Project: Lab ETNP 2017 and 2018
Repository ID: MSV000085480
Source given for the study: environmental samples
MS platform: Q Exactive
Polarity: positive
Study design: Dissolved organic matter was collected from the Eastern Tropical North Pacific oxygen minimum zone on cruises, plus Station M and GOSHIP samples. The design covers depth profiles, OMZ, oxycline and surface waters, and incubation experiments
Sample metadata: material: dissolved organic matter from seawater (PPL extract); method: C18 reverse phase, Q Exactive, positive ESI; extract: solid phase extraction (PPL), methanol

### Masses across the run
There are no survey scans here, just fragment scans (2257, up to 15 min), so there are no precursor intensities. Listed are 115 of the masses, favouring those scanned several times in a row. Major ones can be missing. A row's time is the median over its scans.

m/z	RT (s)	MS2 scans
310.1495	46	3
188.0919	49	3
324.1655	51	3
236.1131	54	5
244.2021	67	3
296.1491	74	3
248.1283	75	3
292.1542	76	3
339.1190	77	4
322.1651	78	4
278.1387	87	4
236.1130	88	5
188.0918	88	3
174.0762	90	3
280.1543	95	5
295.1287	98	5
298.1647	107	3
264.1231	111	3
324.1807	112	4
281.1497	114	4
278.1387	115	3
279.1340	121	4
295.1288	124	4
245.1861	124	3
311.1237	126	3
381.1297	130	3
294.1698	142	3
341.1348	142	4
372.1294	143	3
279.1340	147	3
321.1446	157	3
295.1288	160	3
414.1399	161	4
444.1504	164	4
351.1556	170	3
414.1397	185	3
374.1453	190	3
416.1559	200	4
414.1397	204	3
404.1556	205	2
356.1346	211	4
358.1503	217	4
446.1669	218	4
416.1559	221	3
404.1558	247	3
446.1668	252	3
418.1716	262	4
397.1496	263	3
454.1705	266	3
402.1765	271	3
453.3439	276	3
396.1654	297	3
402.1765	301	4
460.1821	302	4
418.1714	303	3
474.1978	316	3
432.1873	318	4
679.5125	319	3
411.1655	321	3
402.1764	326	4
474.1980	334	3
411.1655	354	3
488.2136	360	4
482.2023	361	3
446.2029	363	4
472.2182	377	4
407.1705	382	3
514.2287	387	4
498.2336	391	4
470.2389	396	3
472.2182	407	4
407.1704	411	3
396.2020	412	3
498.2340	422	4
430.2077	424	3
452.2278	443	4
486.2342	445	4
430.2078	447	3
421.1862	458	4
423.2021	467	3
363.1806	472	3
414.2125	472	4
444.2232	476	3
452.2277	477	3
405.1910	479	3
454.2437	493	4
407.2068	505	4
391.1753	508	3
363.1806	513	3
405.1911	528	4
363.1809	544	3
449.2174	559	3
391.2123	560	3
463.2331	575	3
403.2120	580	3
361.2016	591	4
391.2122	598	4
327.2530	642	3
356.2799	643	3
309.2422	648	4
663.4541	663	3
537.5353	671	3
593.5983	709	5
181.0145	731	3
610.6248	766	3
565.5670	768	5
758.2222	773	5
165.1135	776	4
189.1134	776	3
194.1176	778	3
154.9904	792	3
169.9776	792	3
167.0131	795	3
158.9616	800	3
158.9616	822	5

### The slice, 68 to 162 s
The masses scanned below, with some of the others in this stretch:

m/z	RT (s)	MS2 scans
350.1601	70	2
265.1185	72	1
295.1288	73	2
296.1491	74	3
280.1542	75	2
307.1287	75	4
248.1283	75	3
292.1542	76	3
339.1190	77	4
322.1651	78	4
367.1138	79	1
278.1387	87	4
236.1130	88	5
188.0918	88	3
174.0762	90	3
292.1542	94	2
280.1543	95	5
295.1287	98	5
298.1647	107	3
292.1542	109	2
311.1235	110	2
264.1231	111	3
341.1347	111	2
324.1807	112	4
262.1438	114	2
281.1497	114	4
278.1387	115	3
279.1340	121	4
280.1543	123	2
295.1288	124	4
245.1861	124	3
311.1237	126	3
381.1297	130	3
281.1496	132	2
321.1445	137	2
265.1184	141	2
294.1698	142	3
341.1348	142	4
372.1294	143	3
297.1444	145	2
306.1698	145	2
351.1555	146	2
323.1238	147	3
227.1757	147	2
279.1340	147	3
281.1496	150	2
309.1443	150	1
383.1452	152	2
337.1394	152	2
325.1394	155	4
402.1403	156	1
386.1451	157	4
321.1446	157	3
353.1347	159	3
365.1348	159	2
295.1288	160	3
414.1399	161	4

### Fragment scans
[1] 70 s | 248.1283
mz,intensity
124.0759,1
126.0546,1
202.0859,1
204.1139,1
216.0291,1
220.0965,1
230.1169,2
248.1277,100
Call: The ion is C14H18NO3+. Estimated probability 0.97.
Fragment ions:
248.1277 = precursor
230.1169 = C14H16NO2+ loss of H2O
220.0965 = C12H14NO3+ loss of C2H4
204.1139 = C13H16O2+•
202.0859 = C12H12NO2+ loss of C2H6O
126.0546 = C6H8NO2+
124.0759 = C7H10NO+

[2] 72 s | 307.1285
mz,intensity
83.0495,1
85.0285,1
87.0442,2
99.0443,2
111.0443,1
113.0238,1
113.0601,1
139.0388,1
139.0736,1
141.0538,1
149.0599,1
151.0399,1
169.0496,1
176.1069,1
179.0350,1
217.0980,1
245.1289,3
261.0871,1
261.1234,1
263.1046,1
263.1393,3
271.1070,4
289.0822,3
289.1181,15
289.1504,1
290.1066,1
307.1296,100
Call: The ion is C15H19N2O5+. Estimated probability 0.99.
Fragment ions:
307.1296 = precursor
289.1181 = C15H17N2O4+ loss of H2O
271.1070 = C15H15N2O3+ loss of 2 H2O
263.1393 = C14H19N2O3+ loss of CO2
261.1234 = C14H17N2O3+ loss of CH2O2
261.0871 = C13H13N2O4+ loss of C2H6O
245.1289 = C14H17N2O2+ loss of CH2O3
217.0980 = C12H13N2O2+ loss of C3H6O3
179.0350 = C9H7O4+
176.1069 = C11H14NO+
169.0496 = C8H9O4+
151.0399 = C8H7O3+
149.0599 = C9H9O2+
141.0538 = C7H9O3+
139.0388 = C7H7O3+
113.0601 = C6H9O2+
113.0238 = C5H5O3+
111.0443 = C6H7O2+
99.0443 = C5H7O2+
87.0442 = C4H7O2+
85.0285 = C4H5O2+
83.0495 = C5H7O+

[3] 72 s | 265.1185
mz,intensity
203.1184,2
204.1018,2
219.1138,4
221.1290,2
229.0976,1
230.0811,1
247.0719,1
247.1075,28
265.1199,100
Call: The ion is C13H17N2O4+. Estimated probability 1.00.
Fragment ions:
265.1199 = precursor
247.1075 = C13H15N2O3+ loss of H2O
230.0811 = C13H12NO3+ loss of H2O + NH3
229.0976 = C13H13N2O2+ loss of 2 H2O
221.1290 = C12H17N2O2+ loss of CO2
219.1138 = C12H15N2O2+ loss of CH2O2
204.1018 = C12H14NO2+ loss of CH3NO2
203.1184 = C12H15N2O+ loss of CH2O3

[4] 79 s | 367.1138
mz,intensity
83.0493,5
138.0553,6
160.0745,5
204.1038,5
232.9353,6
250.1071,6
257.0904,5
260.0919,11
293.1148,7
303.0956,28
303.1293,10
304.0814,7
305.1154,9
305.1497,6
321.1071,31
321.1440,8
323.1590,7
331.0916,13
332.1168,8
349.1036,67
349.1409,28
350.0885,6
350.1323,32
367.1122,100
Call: The ion is C16H19N2O8+. Estimated probability 0.94.
Fragment ions:
367.1122 = precursor
350.0885 = C16H16NO8+ loss of NH3
349.1036 = C16H17N2O7+ loss of H2O
331.0916 = C16H15N2O6+ loss of 2 H2O
321.1071 = C15H17N2O6+ loss of CH2O2
304.0814 = C15H14NO6+ loss of CH5NO2
303.0956 = C12H17NO8+•
260.0919 = C14H14NO4+
250.1071 = C13H16NO4+
138.0553 = C7H8NO2+
83.0493 = C5H7O+

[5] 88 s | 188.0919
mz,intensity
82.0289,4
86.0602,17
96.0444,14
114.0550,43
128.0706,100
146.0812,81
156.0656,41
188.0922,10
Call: The ion is C8H14NO4+. Estimated probability 1.00.
Fragment ions:
188.0922 = precursor
156.0656 = C7H10NO3+ loss of CH4O
146.0812 = C6H12NO3+ loss of C2H2O
128.0706 = C6H10NO2+ loss of C2H4O2
114.0550 = C5H8NO2+ loss of C3H6O2
96.0444 = C5H6NO+ loss of C3H8O3
86.0602 = C4H8NO+
82.0289 = C4H4NO+

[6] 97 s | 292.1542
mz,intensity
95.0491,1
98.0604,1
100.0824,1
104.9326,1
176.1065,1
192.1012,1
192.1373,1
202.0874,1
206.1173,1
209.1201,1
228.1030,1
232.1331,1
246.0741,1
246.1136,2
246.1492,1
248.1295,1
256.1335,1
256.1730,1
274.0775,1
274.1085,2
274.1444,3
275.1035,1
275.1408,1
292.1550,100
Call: The ion is C16H22NO4+. Estimated probability 1.00.
Fragment ions:
292.1550 = precursor
274.1444 = C16H20NO3+ loss of H2O
256.1335 = C16H18NO2+ loss of 2 H2O
246.1492 = C15H20NO2+ loss of CH2O2
246.1136 = C14H16NO3+ loss of C2H6O
232.1331 = C14H18NO2+ loss of C2H4O2
228.1030 = C14H14NO2+
209.1201 = C15H15N+•
206.1173 = C12H16NO2+ loss of C4H6O2
192.1012 = C11H14NO2+
176.1065 = C11H14NO+
98.0604 = C5H8NO+
95.0491 = C6H7O+

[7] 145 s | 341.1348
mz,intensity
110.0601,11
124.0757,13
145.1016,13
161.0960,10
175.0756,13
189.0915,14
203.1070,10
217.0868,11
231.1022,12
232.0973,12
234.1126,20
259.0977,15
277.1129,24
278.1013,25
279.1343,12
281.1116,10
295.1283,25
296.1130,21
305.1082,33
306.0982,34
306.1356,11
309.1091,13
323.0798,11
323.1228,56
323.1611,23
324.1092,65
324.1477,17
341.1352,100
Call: The ion is C15H21N2O7+. Estimated probability 0.99.
Fragment ions:
341.1352 = precursor
324.1092 = C15H18NO7+ loss of NH3
323.1228 = C15H19N2O6+ loss of H2O
309.1091 = C14H17N2O6+ loss of CH4O
306.0982 = C15H16NO6+ loss of H2O + NH3
296.1130 = C14H18NO6+ loss of CH3NO
295.1283 = C14H19N2O5+ loss of CH2O2
279.1343 = C14H19N2O4+ loss of CH2O3
278.1013 = C14H16NO5+ loss of CH5NO2
234.1126 = C13H16NO3+
232.0973 = C13H14NO3+
231.1022 = C14H15O3+
217.0868 = C13H13O3+
203.1070 = C13H15O2+
189.0915 = C12H13O2+
175.0756 = C11H11O2+
161.0960 = C11H13O+
145.1016 = C11H13+
124.0757 = C7H10NO+
110.0601 = C6H8NO+

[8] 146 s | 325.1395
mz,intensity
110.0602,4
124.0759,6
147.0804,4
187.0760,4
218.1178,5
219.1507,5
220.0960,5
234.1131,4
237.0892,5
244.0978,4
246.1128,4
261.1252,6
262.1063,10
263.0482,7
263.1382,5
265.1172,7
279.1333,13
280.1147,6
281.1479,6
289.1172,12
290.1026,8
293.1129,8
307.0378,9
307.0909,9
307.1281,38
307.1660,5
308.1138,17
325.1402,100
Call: The ion is C15H21N2O6+. Estimated probability 0.99.
Fragment ions:
325.1402 = precursor
308.1138 = C15H18NO6+ loss of NH3
307.1281 = C15H19N2O5+ loss of H2O
293.1129 = C14H17N2O5+ loss of CH4O
290.1026 = C15H16NO5+ loss of H2O + NH3
289.1172 = C15H17N2O4+ loss of 2 H2O
279.1333 = C14H19N2O4+ loss of CH2O2
265.1172 = C13H17N2O4+ loss of C2H4O2
263.1382 = C14H19N2O3+ loss of CH2O3
262.1063 = C14H16NO4+ loss of CH5NO2
246.1128 = C14H16NO3+ loss of CH5NO3
244.0978 = C14H14NO3+
234.1131 = C13H16NO3+ loss of C2H5NO3
220.0960 = C12H14NO3+
218.1178 = C13H16NO2+
187.0760 = C12H11O2+
147.0804 = C10H11O+
124.0759 = C7H10NO+
110.0602 = C6H8NO+

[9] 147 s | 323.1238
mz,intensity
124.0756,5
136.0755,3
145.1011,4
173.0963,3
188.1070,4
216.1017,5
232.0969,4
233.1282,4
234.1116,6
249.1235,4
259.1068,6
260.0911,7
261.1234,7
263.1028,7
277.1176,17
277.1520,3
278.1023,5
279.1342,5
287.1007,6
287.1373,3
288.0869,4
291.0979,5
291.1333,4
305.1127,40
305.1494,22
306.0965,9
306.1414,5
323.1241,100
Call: The ion is C15H19N2O6+. Estimated probability 0.99.
Fragment ions:
323.1241 = precursor
306.0965 = C15H16NO6+ loss of NH3
305.1127 = C15H17N2O5+ loss of H2O
291.0979 = C14H15N2O5+ loss of CH4O
288.0869 = C15H14NO5+ loss of H2O + NH3
279.1342 = C14H19N2O4+ loss of CO2
278.1023 = C14H16NO5+ loss of CH3NO
277.1176 = C14H17N2O4+ loss of CH2O2
263.1028 = C13H15N2O4+ loss of C2H4O2
261.1234 = C14H17N2O3+ loss of CH2O3
260.0911 = C14H14NO4+ loss of CH5NO2
259.1068 = C14H15N2O3+ loss of CH2O2 + H2O
249.1235 = C13H17N2O3+ loss of C2H2O3
234.1116 = C13H16NO3+ loss of C2H3NO3
233.1282 = C13H17N2O2+ loss of C2H2O4
232.0969 = C13H14NO3+ loss of C2H5NO3
216.1017 = C13H14NO2+
188.1070 = C12H14NO+
173.0963 = C12H13O+
145.1011 = C11H13+
136.0755 = C8H10NO+
124.0756 = C7H10NO+

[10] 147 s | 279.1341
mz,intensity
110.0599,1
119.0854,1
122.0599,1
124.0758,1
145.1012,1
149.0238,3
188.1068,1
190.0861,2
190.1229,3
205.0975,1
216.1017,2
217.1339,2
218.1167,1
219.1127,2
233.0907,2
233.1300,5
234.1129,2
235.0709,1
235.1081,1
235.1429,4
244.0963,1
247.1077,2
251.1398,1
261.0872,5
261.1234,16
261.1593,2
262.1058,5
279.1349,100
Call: The ion is C14H19N2O4+. Estimated probability 0.95.
Fragment ions:
279.1349 = precursor
261.1234 = C14H17N2O3+ loss of H2O
251.1398 = C13H19N2O3+ loss of CO
247.1077 = C13H15N2O3+ loss of CH4O
244.0963 = C14H14NO3+ loss of H2O + NH3
235.1081 = C12H15N2O3+ loss of C2H4O
235.0709 = C11H11N2O4+ loss of C3H8
234.1129 = C13H16NO3+ loss of CH3NO
219.1127 = C12H15N2O2+ loss of C2H4O2
218.1167 = C13H16NO2+ loss of CH3NO2
217.1339 = C13H17N2O+ loss of CH2O3
216.1017 = C13H14NO2+ loss of CH5NO2
205.0975 = C11H13N2O2+ loss of C3H6O2
190.1229 = C12H16NO+ loss of C2H3NO3
190.0861 = C11H12NO2+ loss of C3H7NO2
188.1068 = C12H14NO+ loss of C2H5NO3
149.0238 = C8H5O3+
145.1012 = C11H13+
124.0758 = C7H10NO+
122.0599 = C7H8NO+
119.0854 = C9H11+
110.0599 = C6H8NO+

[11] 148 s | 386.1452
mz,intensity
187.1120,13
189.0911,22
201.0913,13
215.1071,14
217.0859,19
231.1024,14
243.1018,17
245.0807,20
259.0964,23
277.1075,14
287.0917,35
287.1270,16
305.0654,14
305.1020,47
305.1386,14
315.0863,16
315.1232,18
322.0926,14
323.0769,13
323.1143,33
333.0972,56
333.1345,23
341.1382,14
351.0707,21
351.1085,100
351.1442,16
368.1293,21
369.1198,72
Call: C17H24NO9+; most likely C17H20O9 as [M+NH4]+. No structure assigned. Estimated probability 0.95.
Fragment ions:
369.1198 = C17H21O9+ loss of NH3
351.1085 = C17H19O8+ loss of H2O + NH3
333.0972 = C17H17O7+ loss of 2 H2O + NH3
323.0769 = C15H15O8+
322.0926 = C15H16NO7+
315.0863 = C17H15O6+
305.1020 = C16H17O6+
305.0654 = C15H13O7+
287.0917 = C16H15O5+
277.1075 = C15H17O5+
259.0964 = C15H15O4+
245.0807 = C14H13O4+
243.1018 = C15H15O3+
231.1024 = C14H15O3+
217.0859 = C13H13O3+
215.1071 = C14H15O2+
201.0913 = C13H13O2+
189.0911 = C12H13O2+
187.1120 = C13H15O+

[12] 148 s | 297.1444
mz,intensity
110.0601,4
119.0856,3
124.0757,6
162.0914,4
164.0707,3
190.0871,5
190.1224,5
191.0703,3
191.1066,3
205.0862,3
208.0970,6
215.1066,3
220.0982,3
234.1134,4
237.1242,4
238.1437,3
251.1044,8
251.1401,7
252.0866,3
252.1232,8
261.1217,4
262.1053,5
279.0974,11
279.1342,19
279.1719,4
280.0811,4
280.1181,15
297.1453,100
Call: The ion is C14H21N2O5+. Estimated probability 0.99.
Fragment ions:
297.1453 = precursor
280.1181 = C14H18NO5+ loss of NH3
279.1342 = C14H19N2O4+ loss of H2O
252.1232 = C13H18NO4+ loss of CH3NO
252.0866 = C12H14NO5+ loss of C2H7N
251.1401 = C13H19N2O3+ loss of CH2O2
238.1437 = C13H20NO3+ loss of CHNO2
237.1242 = C12H17N2O3+ loss of C2H4O2
234.1134 = C13H16NO3+ loss of CH5NO2
208.0970 = C11H14NO3+ loss of C3H7NO2
205.0862 = C12H13O3+ loss of C2H8N2O2
191.1066 = C12H15O2+
191.0703 = C11H11O3+
190.1224 = C12H16NO+
190.0871 = C11H12NO2+
164.0707 = C9H10NO2+
162.0914 = C10H12NO+
124.0757 = C7H10NO+
119.0856 = C9H11+
110.0601 = C6H8NO+

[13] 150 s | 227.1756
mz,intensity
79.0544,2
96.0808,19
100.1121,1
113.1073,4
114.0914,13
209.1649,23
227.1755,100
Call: The ion is C12H23N2O2+. Estimated probability 0.99.
Fragment ions:
227.1755 = precursor
209.1649 = C12H21N2O+ loss of H2O
114.0914 = C6H12NO+
113.1073 = C6H13N2+
100.1121 = C6H14N+
96.0808 = C6H10N+
79.0544 = C6H7+

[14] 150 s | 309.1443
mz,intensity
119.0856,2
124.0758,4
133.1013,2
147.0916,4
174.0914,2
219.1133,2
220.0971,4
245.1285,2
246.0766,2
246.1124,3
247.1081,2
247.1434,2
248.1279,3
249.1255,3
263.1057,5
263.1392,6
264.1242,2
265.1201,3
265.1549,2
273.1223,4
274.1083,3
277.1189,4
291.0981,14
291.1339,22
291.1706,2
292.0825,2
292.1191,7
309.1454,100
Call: The ion is C15H21N2O5+. Estimated probability 0.99.
Fragment ions:
309.1454 = precursor
292.1191 = C15H18NO5+ loss of NH3
291.1339 = C15H19N2O4+ loss of H2O
277.1189 = C14H17N2O4+ loss of CH4O
274.1083 = C15H16NO4+ loss of H2O + NH3
273.1223 = C15H17N2O3+ loss of 2 H2O
265.1549 = C14H21N2O3+ loss of CO2
264.1242 = C14H18NO4+ loss of CH3NO
263.1392 = C14H19N2O3+ loss of CH2O2
248.1279 = C14H18NO3+ loss of CH3NO2
247.1434 = C14H19N2O2+ loss of CH2O3
247.1081 = C13H15N2O3+ loss of C2H6O2
246.1124 = C14H16NO3+ loss of CH5NO2
246.0766 = C13H12NO4+
245.1285 = C14H17N2O2+ loss of CH2O2 + H2O
220.0971 = C12H14NO3+ loss of C3H7NO2
219.1133 = C12H15N2O2+ loss of C3H6O3
174.0914 = C11H12NO+
147.0916 = C9H11N2+
133.1013 = C10H13+
124.0758 = C7H10NO+
119.0856 = C9H11+

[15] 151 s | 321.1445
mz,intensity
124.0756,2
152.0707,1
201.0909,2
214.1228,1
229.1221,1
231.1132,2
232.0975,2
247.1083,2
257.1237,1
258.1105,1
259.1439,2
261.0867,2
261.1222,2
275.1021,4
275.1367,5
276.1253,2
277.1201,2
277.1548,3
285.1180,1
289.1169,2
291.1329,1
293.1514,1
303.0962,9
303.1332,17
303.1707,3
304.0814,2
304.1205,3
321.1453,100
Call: The ion is C16H21N2O5+. Estimated probability 0.98.
Fragment ions:
321.1453 = precursor
303.1332 = C16H19N2O4+ loss of H2O
291.1329 = C15H19N2O4+ loss of CH2O
277.1548 = C15H21N2O3+ loss of CO2
275.1021 = C14H15N2O4+ loss of C2H6O
261.0867 = C13H13N2O4+ loss of C3H8O
259.1439 = C15H19N2O2+ loss of CH2O3
247.1083 = C13H15N2O3+ loss of C3H6O2
232.0975 = C13H14NO3+ loss of C3H7NO2
231.1132 = C13H15N2O2+ loss of C3H6O3
229.1221 = C15H17O2+ loss of CH4N2O3
214.1228 = C14H16NO+
201.0909 = C13H13O2+
152.0707 = C8H10NO2+
124.0756 = C7H10NO+

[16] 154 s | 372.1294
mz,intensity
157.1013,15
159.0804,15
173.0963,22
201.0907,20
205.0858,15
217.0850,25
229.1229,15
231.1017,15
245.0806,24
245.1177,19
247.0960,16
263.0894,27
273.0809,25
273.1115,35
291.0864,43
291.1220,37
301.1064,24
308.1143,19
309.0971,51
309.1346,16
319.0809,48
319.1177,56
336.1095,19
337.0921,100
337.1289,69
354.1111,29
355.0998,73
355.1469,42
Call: The ion is C16H22NO9+. Estimated probability 1.00.
Fragment ions:
337.0921 = C16H17O8+ loss of H2O + NH3
336.1095 = C16H18NO7+ loss of 2 H2O
319.0809 = C16H15O7+ loss of 2 H2O + NH3
309.0971 = C15H17O7+ loss of CH5NO2
308.1143 = C15H18NO6+ loss of CH2O2 + H2O
291.0864 = C15H15O6+
247.0960 = C14H15O4+
245.1177 = C15H17O3+
245.0806 = C14H13O4+
231.1017 = C14H15O3+
229.1229 = C15H17O2+
217.0850 = C13H13O3+
205.0858 = C12H13O3+
201.0907 = C13H13O2+
173.0963 = C12H13O+
159.0804 = C11H11O+
157.1013 = C12H13+

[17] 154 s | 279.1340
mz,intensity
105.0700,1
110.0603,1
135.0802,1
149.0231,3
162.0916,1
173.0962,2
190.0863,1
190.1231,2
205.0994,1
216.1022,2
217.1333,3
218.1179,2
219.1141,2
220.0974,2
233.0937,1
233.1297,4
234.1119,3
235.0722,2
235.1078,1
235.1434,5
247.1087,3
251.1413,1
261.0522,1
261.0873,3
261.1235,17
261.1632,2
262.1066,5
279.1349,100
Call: The ion is C14H19N2O4+. Estimated probability 0.95.
Fragment ions:
279.1349 = precursor
262.1066 = C14H16NO4+ loss of NH3
261.1235 = C14H17N2O3+ loss of H2O
247.1087 = C13H15N2O3+ loss of CH4O
235.1434 = C13H19N2O2+ loss of CO2
235.1078 = C12H15N2O3+ loss of C2H4O
235.0722 = C11H11N2O4+ loss of C3H8
234.1119 = C13H16NO3+ loss of CH3NO
220.0974 = C12H14NO3+ loss of C2H5NO
218.1179 = C13H16NO2+ loss of CH3NO2
217.1333 = C13H17N2O+ loss of CH2O3
216.1022 = C13H14NO2+ loss of CH5NO2
190.1231 = C12H16NO+ loss of C2H3NO3
190.0863 = C11H12NO2+ loss of C3H7NO2
173.0962 = C12H13O+
162.0916 = C10H12NO+
149.0231 = C8H5O3+
135.0802 = C9H11O+
110.0603 = C6H8NO+
105.0700 = C8H9+

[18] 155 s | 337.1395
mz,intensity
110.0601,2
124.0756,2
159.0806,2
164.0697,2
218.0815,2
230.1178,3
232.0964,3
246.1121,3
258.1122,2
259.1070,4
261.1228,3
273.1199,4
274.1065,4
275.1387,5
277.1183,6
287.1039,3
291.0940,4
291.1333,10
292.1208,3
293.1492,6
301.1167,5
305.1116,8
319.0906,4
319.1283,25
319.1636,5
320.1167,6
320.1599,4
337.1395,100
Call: The ion is C16H21N2O6+. Estimated probability 0.99.
Fragment ions:
337.1395 = precursor
319.1283 = C16H19N2O5+ loss of H2O
293.1492 = C15H21N2O4+ loss of CO2
291.1333 = C15H19N2O4+ loss of CH2O2
287.1039 = C15H15N2O4+
277.1183 = C14H17N2O4+ loss of C2H4O2
275.1387 = C15H19N2O3+ loss of CH2O3
274.1065 = C15H16NO4+ loss of CH5NO2
273.1199 = C12H19NO6+•
261.1228 = C14H17N2O3+ loss of C2H4O3
259.1070 = C14H15N2O3+ loss of C2H6O3
258.1122 = C15H16NO3+ loss of CH5NO3
246.1121 = C14H16NO3+ loss of C2H5NO3
232.0964 = C13H14NO3+
230.1178 = C14H16NO2+
218.0815 = C12H12NO3+
164.0697 = C9H10NO2+
159.0806 = C11H11O+
124.0756 = C7H10NO+
110.0601 = C6H8NO+

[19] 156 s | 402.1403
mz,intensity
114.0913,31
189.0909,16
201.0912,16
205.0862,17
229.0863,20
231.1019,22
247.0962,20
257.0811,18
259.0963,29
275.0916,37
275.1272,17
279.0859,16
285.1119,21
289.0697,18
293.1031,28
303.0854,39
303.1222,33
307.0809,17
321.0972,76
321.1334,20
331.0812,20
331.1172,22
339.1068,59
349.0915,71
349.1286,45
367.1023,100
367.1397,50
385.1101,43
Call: The ion is C17H24NO10+. Estimated probability 1.00.
Fragment ions:
367.1023 = C17H19O9+ loss of H2O + NH3
349.0915 = C17H17O8+ loss of 2 H2O + NH3
339.1068 = C16H19O8+ loss of CH5NO2
331.0812 = C17H15O7+
321.0972 = C16H17O7+
307.0809 = C15H15O7+
303.0854 = C16H15O6+
293.1031 = C15H17O6+
289.0697 = C15H13O6+
279.0859 = C14H15O6+
275.1272 = C16H19O4+
275.0916 = C15H15O5+
259.0963 = C15H15O4+
257.0811 = C15H13O4+
247.0962 = C14H15O4+
231.1019 = C14H15O3+
229.0863 = C14H13O3+
205.0862 = C12H13O3+
201.0912 = C13H13O2+
189.0909 = C12H13O2+

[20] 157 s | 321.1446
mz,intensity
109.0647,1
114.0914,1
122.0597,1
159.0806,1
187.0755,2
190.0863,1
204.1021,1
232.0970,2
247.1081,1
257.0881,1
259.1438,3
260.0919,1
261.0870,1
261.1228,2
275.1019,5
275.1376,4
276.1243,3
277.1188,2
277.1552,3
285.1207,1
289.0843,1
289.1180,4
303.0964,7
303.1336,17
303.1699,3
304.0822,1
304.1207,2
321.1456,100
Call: The ion is C16H21N2O5+. Estimated probability 1.00.
Fragment ions:
321.1456 = precursor
303.1336 = C16H19N2O4+ loss of H2O
289.1180 = C15H17N2O4+ loss of CH4O
277.1552 = C15H21N2O3+ loss of CO2
277.1188 = C14H17N2O4+ loss of C2H4O
276.1243 = C15H18NO4+ loss of CH3NO
275.1019 = C14H15N2O4+ loss of C2H6O
261.1228 = C14H17N2O3+ loss of C2H4O2
261.0870 = C13H13N2O4+ loss of C3H8O
260.0919 = C14H14NO4+ loss of C2H7NO
259.1438 = C15H19N2O2+ loss of CH2O3
247.1081 = C13H15N2O3+ loss of C3H6O2
232.0970 = C13H14NO3+ loss of C3H7NO2
204.1021 = C12H14NO2+
190.0863 = C11H12NO2+
187.0755 = C12H11O2+
159.0806 = C11H11O+
122.0597 = C7H8NO+
114.0914 = C6H12NO+
109.0647 = C7H9O+

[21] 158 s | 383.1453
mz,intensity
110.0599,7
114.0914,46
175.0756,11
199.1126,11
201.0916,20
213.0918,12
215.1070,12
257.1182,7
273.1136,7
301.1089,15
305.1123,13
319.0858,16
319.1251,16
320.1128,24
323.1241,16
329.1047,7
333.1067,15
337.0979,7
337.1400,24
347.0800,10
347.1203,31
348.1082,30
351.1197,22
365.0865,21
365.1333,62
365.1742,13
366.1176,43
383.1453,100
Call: Ion formula probably C17H23N2O8+. Estimated probability 0.89.
Fragment ions:
383.1453 = precursor
366.1176 = C17H20NO8+ loss of NH3
365.1333 = C17H21N2O7+ loss of H2O
351.1197 = C16H19N2O7+ loss of CH4O
348.1082 = C17H18NO7+ loss of H2O + NH3
337.1400 = C16H21N2O6+ loss of CH2O2
333.1067 = C16H17N2O6+
323.1241 = C15H19N2O6+ loss of C2H4O2
320.1128 = C16H18NO6+ loss of CH5NO2
319.1251 = C13H21NO8+•
305.1123 = C15H17N2O5+ loss of C2H6O3
273.1136 = C16H17O4+
257.1182 = C16H17O3+
215.1070 = C14H15O2+
213.0918 = C14H13O2+
201.0916 = C13H13O2+
199.1126 = C14H15O+
175.0756 = C11H11O2+
114.0914 = C6H12NO+
110.0599 = C6H8NO+

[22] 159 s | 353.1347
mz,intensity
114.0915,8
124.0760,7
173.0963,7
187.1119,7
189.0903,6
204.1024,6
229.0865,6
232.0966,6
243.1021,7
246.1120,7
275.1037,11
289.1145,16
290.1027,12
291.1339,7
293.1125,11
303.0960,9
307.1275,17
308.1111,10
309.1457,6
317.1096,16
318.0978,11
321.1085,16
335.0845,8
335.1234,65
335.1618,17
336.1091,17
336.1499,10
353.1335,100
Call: Ion formula probably C16H21N2O7+. Estimated probability 0.60.
Fragment ions:
353.1335 = precursor
336.1091 = C16H18NO7+ loss of NH3
335.1234 = C16H19N2O6+ loss of H2O
321.1085 = C15H17N2O6+ loss of CH4O
318.0978 = C16H16NO6+ loss of H2O + NH3
309.1457 = C15H21N2O5+ loss of CO2
307.1275 = C15H19N2O5+ loss of CH2O2
293.1125 = C14H17N2O5+ loss of C2H4O2
291.1339 = C15H19N2O4+ loss of CH2O3
290.1027 = C15H16NO5+ loss of CH5NO2
289.1145 = C12H19NO7+•
275.1037 = C14H15N2O4+ loss of C2H6O3
246.1120 = C14H16NO3+
243.1021 = C15H15O3+
232.0966 = C13H14NO3+
229.0865 = C14H13O3+
204.1024 = C12H14NO2+
189.0903 = C12H13O2+
187.1119 = C13H15O+
173.0963 = C12H13O+
124.0760 = C7H10NO+
114.0915 = C6H12NO+

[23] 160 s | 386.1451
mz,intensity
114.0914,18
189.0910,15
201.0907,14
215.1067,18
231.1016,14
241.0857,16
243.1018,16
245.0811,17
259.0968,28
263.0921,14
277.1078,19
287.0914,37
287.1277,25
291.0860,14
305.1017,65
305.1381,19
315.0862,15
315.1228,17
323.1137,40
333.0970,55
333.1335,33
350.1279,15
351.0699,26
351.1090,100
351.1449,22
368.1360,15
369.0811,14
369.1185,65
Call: C17H24NO9+; most likely C17H20O9 as [M+NH4]+. No structure assigned. Estimated probability 0.95.
Fragment ions:
369.1185 = C17H21O9+ loss of NH3
351.1090 = C17H19O8+ loss of H2O + NH3
333.0970 = C17H17O7+ loss of 2 H2O + NH3
323.1137 = C16H19O7+ loss of CH5NO2
315.0862 = C17H15O6+
305.1017 = C16H17O6+
291.0860 = C15H15O6+
287.0914 = C16H15O5+
277.1078 = C15H17O5+
263.0921 = C14H15O5+
259.0968 = C15H15O4+
245.0811 = C14H13O4+
243.1018 = C15H15O3+
241.0857 = C15H13O3+
231.1016 = C14H15O3+
215.1067 = C14H15O2+
201.0907 = C13H13O2+
189.0910 = C12H13O2+

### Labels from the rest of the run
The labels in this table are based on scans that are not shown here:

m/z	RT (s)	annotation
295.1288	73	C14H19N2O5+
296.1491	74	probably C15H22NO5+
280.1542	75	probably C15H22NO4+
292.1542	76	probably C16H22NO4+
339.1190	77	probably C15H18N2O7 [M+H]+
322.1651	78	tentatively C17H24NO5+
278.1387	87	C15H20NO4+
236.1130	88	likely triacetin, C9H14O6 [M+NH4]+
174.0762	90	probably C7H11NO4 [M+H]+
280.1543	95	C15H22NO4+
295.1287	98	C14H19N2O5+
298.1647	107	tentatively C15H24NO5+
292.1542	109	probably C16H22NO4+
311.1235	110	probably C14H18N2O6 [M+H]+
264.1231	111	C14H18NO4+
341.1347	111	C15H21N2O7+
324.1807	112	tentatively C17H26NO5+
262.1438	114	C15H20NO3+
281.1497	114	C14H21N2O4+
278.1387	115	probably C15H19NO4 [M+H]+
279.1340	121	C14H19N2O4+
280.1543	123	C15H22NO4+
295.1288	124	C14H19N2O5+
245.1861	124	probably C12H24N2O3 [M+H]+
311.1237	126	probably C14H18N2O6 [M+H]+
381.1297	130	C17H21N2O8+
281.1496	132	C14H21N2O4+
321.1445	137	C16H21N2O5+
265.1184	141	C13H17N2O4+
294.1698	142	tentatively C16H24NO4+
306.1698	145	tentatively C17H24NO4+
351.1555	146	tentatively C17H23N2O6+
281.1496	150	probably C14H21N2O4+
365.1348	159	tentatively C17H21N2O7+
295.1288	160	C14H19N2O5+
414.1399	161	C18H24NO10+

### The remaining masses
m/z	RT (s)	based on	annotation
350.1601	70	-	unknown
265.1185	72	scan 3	C13H17N2O4+
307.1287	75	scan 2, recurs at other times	C15H19N2O5+ (perhaps background, or a peak's tail)
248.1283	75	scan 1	C14H18NO3+
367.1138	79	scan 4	C16H19N2O8+
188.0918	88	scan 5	C8H14NO4+
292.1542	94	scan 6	C16H22NO4+
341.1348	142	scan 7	C15H21N2O7+
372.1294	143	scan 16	C16H22NO9+
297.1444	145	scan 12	C14H21N2O5+
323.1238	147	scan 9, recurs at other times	C15H19N2O6+ (perhaps background, or a peak's tail)
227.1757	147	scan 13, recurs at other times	C12H23N2O2+ (perhaps background, or a peak's tail)
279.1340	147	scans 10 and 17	C14H19N2O4+
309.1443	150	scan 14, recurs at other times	C15H21N2O5+ (perhaps background, or a peak's tail)
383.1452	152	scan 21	tentatively C17H23N2O8+
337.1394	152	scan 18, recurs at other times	C16H21N2O6+ (perhaps background, or a peak's tail)
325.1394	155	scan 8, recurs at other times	C15H21N2O6+ (perhaps background, or a peak's tail)
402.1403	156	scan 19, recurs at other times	C17H24NO10+ (perhaps background, or a peak's tail)
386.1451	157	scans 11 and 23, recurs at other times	probably C17H20O9 [M+NH4]+ (perhaps background, or a peak's tail)
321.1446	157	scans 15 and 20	C16H21N2O5+
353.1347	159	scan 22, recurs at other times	tentatively C16H21N2O7+ (perhaps background, or a peak's tail)